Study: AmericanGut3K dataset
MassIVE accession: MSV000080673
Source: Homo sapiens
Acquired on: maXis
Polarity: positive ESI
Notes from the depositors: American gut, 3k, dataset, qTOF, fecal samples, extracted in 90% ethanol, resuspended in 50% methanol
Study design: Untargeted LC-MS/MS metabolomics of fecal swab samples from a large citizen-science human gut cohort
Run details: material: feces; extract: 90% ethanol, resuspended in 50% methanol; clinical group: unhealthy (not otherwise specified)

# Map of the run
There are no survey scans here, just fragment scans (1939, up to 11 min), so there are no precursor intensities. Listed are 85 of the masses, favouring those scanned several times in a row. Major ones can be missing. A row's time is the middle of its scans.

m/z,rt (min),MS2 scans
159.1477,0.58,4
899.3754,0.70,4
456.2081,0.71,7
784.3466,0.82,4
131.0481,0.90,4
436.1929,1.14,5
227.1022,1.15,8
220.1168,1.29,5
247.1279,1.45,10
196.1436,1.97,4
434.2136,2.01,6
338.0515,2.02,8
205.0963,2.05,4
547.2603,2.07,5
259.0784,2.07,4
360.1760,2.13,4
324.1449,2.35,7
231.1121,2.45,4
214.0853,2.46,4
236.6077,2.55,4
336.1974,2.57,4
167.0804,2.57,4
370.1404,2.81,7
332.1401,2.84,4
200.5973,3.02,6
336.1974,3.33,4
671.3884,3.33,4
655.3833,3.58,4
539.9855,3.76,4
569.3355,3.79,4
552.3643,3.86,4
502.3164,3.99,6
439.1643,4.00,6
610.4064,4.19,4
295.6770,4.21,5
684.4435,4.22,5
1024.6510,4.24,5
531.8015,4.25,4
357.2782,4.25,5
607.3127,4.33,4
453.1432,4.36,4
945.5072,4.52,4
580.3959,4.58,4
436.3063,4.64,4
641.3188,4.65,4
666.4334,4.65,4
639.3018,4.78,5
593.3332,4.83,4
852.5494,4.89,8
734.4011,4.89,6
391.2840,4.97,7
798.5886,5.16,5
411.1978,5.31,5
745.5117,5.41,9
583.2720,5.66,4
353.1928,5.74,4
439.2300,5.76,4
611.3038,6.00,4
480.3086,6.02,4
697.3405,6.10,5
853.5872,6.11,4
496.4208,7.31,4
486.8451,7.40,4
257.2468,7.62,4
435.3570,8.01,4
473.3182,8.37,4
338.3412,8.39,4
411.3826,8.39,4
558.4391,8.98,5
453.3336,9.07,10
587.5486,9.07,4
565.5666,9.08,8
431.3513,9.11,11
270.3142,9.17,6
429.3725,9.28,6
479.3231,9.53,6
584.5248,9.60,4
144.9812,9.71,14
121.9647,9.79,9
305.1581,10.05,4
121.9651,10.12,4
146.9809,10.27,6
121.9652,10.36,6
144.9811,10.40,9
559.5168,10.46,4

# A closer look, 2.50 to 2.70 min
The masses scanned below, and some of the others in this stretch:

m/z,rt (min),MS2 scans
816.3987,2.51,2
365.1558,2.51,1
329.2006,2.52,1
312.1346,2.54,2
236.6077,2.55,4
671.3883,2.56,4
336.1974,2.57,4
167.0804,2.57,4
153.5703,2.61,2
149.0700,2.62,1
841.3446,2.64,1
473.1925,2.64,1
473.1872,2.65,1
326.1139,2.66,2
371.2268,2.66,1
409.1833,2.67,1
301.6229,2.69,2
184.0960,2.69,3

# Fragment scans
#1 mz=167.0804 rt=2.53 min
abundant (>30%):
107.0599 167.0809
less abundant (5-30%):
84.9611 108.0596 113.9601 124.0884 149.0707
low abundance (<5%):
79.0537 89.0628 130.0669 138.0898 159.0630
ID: C8H11N2O2+; most likely C8H10N2O2 as [M+H]+. No structure assigned. This scan alone may not settle the call.
Peak formulas, by exact mass:
  79.0537 C6H7+ loss of C2H4N2O2
  107.0599 C6H7N2+ loss of C2H4O2
  149.0707 C8H9N2O+ loss of H2O
  167.0809 C8H11N2O2+ precursor

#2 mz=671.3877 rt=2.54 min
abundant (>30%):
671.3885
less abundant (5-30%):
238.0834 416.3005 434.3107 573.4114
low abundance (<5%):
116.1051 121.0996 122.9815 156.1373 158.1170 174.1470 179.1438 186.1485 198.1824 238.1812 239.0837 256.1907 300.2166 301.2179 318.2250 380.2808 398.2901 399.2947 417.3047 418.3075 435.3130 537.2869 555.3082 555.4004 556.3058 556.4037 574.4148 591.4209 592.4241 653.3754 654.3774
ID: Losses from the precursor: H2O to 653.3754, H3PO4 to 573.4114.

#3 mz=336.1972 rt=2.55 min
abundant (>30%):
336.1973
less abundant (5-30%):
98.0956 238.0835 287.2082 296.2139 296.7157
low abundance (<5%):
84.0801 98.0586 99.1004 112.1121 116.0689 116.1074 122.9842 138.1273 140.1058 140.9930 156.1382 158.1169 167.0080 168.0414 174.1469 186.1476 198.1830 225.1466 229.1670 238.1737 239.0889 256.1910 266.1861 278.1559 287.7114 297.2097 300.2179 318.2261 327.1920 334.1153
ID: Losses from the precursor: HCl to 300.2179. Small ions: 116.1074 C6H14NO+, 116.0689 C5H10NO2+, 112.1121 C7H14N+, 98.0956 C6H12N+.

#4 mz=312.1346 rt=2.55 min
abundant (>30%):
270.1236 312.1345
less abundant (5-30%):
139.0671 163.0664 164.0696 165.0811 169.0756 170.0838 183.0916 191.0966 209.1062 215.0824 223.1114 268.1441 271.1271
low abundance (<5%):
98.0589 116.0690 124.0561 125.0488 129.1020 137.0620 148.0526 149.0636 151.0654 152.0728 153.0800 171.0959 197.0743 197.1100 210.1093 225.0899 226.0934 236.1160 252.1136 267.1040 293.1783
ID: [M+H]+ of C14H18FN3O4, probably CC(=O)NCC1CN(c2ccc(NCCO)c(F)c2)C(=O)O1.
Peak formulas, by exact mass:
  139.0671 C7H8FN2+
  151.0654 C8H8FN2+
  153.0800 C8H10FN2+
  163.0664 C9H8FN2+
  165.0811 C9H10FN2+
  183.0916 C9H12FN2O+
  191.0966 C11H12FN2+
  209.1062 C11H14FN2O+
  215.0824 C9H12FN2O3+ loss of C5H7NO
  223.1114 C13H16FO2+ loss of CH3N3O2
  252.1136 C12H15FN3O2+ loss of C2H4O2
  268.1441 C13H19FN3O2+ loss of CO2
  270.1236 C12H17FN3O3+ loss of C2H2O
  312.1345 C14H19FN3O4+ precursor
Candidates for C14H18FN3O4 [M+H]+, with the chance of each:
  CC(=O)NCC1CN(c2ccc(NCCO)c(F)c2)C(=O)O1 (75%)
  other (25%)

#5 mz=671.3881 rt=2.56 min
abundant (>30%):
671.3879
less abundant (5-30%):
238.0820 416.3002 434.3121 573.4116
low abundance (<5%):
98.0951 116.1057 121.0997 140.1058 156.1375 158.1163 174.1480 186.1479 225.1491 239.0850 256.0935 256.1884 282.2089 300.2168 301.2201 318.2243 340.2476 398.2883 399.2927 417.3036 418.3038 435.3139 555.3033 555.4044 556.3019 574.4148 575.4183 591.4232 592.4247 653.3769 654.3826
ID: Losses from the precursor: H2O to 653.3769, H3PO4 to 573.4116. Small ions: 98.0951 C6H12N+.

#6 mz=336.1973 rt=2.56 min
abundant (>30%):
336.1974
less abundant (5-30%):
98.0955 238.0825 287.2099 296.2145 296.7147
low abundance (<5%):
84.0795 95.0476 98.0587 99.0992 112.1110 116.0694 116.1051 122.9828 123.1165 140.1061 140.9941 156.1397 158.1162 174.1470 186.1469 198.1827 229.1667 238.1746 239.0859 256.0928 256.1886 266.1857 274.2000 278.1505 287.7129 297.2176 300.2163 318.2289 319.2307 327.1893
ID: Small ions: 116.0694 C5H10NO2+, 112.1110 C7H14N+, 98.0955 C6H12N+.

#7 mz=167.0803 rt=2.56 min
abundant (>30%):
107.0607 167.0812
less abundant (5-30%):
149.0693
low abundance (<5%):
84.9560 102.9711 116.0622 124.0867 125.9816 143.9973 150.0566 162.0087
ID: Best ion formula, uncertain: C8H11N2O2+. This scan alone may not settle the call.
Peak formulas, by exact mass:
  107.0607 C6H7N2+ loss of C2H4O2
  149.0693 C8H9N2O+ loss of H2O
  167.0812 C8H11N2O2+ precursor

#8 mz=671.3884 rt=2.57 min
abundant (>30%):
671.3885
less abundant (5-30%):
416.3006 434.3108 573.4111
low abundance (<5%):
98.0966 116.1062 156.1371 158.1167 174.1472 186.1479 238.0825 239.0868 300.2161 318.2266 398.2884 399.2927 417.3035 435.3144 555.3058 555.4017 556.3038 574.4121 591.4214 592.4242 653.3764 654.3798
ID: Losses from the precursor: H2O to 653.3764, H3PO4 to 573.4111. Small ions: 98.0966 C6H12N+.

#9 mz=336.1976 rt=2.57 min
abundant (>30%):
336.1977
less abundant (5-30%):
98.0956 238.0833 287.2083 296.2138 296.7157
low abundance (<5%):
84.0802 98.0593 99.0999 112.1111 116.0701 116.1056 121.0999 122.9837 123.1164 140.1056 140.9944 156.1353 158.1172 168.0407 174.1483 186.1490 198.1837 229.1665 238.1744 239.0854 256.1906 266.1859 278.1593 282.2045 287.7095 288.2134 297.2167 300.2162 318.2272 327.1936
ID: Best ion formula, uncertain: C15H30NO7+. This ion alone may not settle the call.

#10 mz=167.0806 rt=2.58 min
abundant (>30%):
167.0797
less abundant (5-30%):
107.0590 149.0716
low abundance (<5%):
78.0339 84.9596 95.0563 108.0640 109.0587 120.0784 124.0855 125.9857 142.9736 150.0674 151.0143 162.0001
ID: Best ion formula, uncertain: C8H11N2O2+. This scan alone may not settle the call.
Peak formulas, by exact mass:
  78.0339 C5H4N+ loss of C3H7NO2
  107.0590 C6H7N2+ loss of C2H4O2
  167.0797 C8H11N2O2+ precursor

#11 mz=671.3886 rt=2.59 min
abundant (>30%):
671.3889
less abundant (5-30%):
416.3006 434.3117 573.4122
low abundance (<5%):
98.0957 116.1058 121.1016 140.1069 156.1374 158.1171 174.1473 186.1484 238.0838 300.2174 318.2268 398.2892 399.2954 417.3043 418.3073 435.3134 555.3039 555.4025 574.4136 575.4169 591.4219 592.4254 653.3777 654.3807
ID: Losses from the precursor: H2O to 653.3777, H3PO4 to 573.4122. Small ions: 121.1016 C9H13+, 98.0957 C6H12N+.

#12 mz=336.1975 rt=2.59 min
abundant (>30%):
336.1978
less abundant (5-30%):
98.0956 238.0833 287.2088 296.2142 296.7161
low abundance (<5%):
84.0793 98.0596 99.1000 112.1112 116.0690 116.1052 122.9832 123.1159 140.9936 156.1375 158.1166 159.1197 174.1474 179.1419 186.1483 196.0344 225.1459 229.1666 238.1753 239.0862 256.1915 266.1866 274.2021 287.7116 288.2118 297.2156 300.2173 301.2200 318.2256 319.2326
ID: Small ions: 123.1159 C9H15+, 116.0690 C5H10NO2+, 112.1112 C7H14N+, 98.0956 C6H12N+.

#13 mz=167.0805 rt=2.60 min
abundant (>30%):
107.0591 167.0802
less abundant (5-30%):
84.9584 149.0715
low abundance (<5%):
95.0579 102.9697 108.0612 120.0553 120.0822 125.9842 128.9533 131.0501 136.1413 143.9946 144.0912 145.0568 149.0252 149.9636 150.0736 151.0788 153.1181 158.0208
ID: Best ion formula, uncertain: C8H11N2O2+. This scan alone may not settle the call.
Peak formulas, by exact mass:
  107.0591 C6H7N2+ loss of C2H4O2
  149.0715 C8H9N2O+ loss of H2O
  167.0802 C8H11N2O2+ precursor

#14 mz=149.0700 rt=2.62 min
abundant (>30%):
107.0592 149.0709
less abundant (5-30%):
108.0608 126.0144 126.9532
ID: Elutes with scan 1, and the two masses fit one molecule, C8H10N2O2, as [M+H]+ there and [M+H-H2O]+ here. The ion is then C8H9N2O+.
Peak formulas, by exact mass:
  107.0592 C6H7N2+ loss of C2H2O
  149.0709 C8H9N2O+ precursor

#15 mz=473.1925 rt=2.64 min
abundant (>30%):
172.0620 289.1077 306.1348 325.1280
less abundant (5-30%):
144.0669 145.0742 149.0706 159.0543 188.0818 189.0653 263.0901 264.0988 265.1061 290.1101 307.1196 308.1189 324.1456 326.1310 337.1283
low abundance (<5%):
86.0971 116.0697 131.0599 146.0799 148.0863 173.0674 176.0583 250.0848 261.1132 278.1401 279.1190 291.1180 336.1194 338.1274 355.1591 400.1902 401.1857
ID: Tentative formulas, best first: C24H29N2O8+ 0.18.

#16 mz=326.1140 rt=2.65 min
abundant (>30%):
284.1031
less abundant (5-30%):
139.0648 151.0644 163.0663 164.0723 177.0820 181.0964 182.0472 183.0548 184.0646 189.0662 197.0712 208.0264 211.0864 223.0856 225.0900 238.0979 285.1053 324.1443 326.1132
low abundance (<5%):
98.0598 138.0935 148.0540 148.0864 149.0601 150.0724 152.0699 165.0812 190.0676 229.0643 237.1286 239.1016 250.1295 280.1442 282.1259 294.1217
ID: Tentatively CC(=O)NCC1CN(c2ccc(NCC(=O)O)c(F)c2)C(=O)O1 (C14H16FN3O5, [M+H]+).
Peak formulas, by exact mass:
  139.0648 C7H8FN2+
  148.0540 C9H7FN+
  151.0644 C8H8FN2+
  163.0663 C9H8FN2+
  177.0820 C10H10FN2+
  197.0712 C9H10FN2O2+
  223.0856 C11H12FN2O2+
  225.0900 C12H14FO3+
  284.1031 C12H15FN3O4+ loss of C2H2O
  326.1132 C14H17FN3O5+ precursor
Candidates for C14H16FN3O5 [M+H]+, with the chance of each:
  CC(=O)NCC1CN(c2ccc(NCC(=O)O)c(F)c2)C(=O)O1 (70%)
  other (30%)

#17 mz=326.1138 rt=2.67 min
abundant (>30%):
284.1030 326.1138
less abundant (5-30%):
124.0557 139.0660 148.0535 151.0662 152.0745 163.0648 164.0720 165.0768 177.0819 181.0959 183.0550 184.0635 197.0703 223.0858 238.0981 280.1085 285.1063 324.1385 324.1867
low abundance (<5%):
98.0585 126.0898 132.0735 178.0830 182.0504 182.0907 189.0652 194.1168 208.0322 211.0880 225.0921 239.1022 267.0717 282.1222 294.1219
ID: Tentatively CC(=O)NCC1CN(c2ccc(NCC(=O)O)c(F)c2)C(=O)O1 (C14H16FN3O5, [M+H]+).
Peak formulas, by exact mass:
  124.0557 C7H7FN+
  139.0660 C7H8FN2+
  148.0535 C9H7FN+
  151.0662 C8H8FN2+
  163.0648 C9H8FN2+
  164.0720 C6H11FNO3+
  177.0819 C10H10FN2+
  211.0880 C10H12FN2O2+
  223.0858 C11H12FN2O2+
  280.1085 C13H15FN3O3+ loss of CH2O2
  282.1222 C13H17FN3O3+ loss of CO2
  284.1030 C12H15FN3O4+ loss of C2H2O
  326.1138 C14H17FN3O5+ precursor
Candidates for C14H16FN3O5 [M+H]+, with the chance of each:
  CC(=O)NCC1CN(c2ccc(NCC(=O)O)c(F)c2)C(=O)O1 (69%)
  other (31%)

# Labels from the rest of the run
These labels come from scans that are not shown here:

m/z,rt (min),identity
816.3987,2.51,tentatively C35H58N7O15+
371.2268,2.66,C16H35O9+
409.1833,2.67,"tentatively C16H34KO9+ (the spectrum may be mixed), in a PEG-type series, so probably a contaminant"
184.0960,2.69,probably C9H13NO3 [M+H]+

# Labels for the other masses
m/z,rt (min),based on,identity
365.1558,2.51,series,"probably an ethoxylated polymer, one of a series 44.026 Da apart in neutral mass"
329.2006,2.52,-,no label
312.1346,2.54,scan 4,"likely CC(=O)NCC1CN(c2ccc(NCCO)c(F)c2)C(=O)O1, C14H18FN3O4 [M+H]+"
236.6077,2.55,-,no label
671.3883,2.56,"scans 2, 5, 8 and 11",no label
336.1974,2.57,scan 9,tentatively C15H30NO7+
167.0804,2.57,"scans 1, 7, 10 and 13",probably C8H10N2O2 [M+H]+
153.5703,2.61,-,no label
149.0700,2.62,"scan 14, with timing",probably [M+H-H2O]+ of the molecule that gives 167.0804 (C8H10N2O2)
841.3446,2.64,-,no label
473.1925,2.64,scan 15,no label
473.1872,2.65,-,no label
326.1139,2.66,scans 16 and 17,"tentatively CC(=O)NCC1CN(c2ccc(NCC(=O)O)c(F)c2)C(=O)O1, C14H16FN3O5 [M+H]+"
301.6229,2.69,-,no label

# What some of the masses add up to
- At 2.57 min, 2 masses probably come from one molecule, C8H10N2O2: 167.0804 [M+H]+ and 149.0700 [M+H-H2O]+.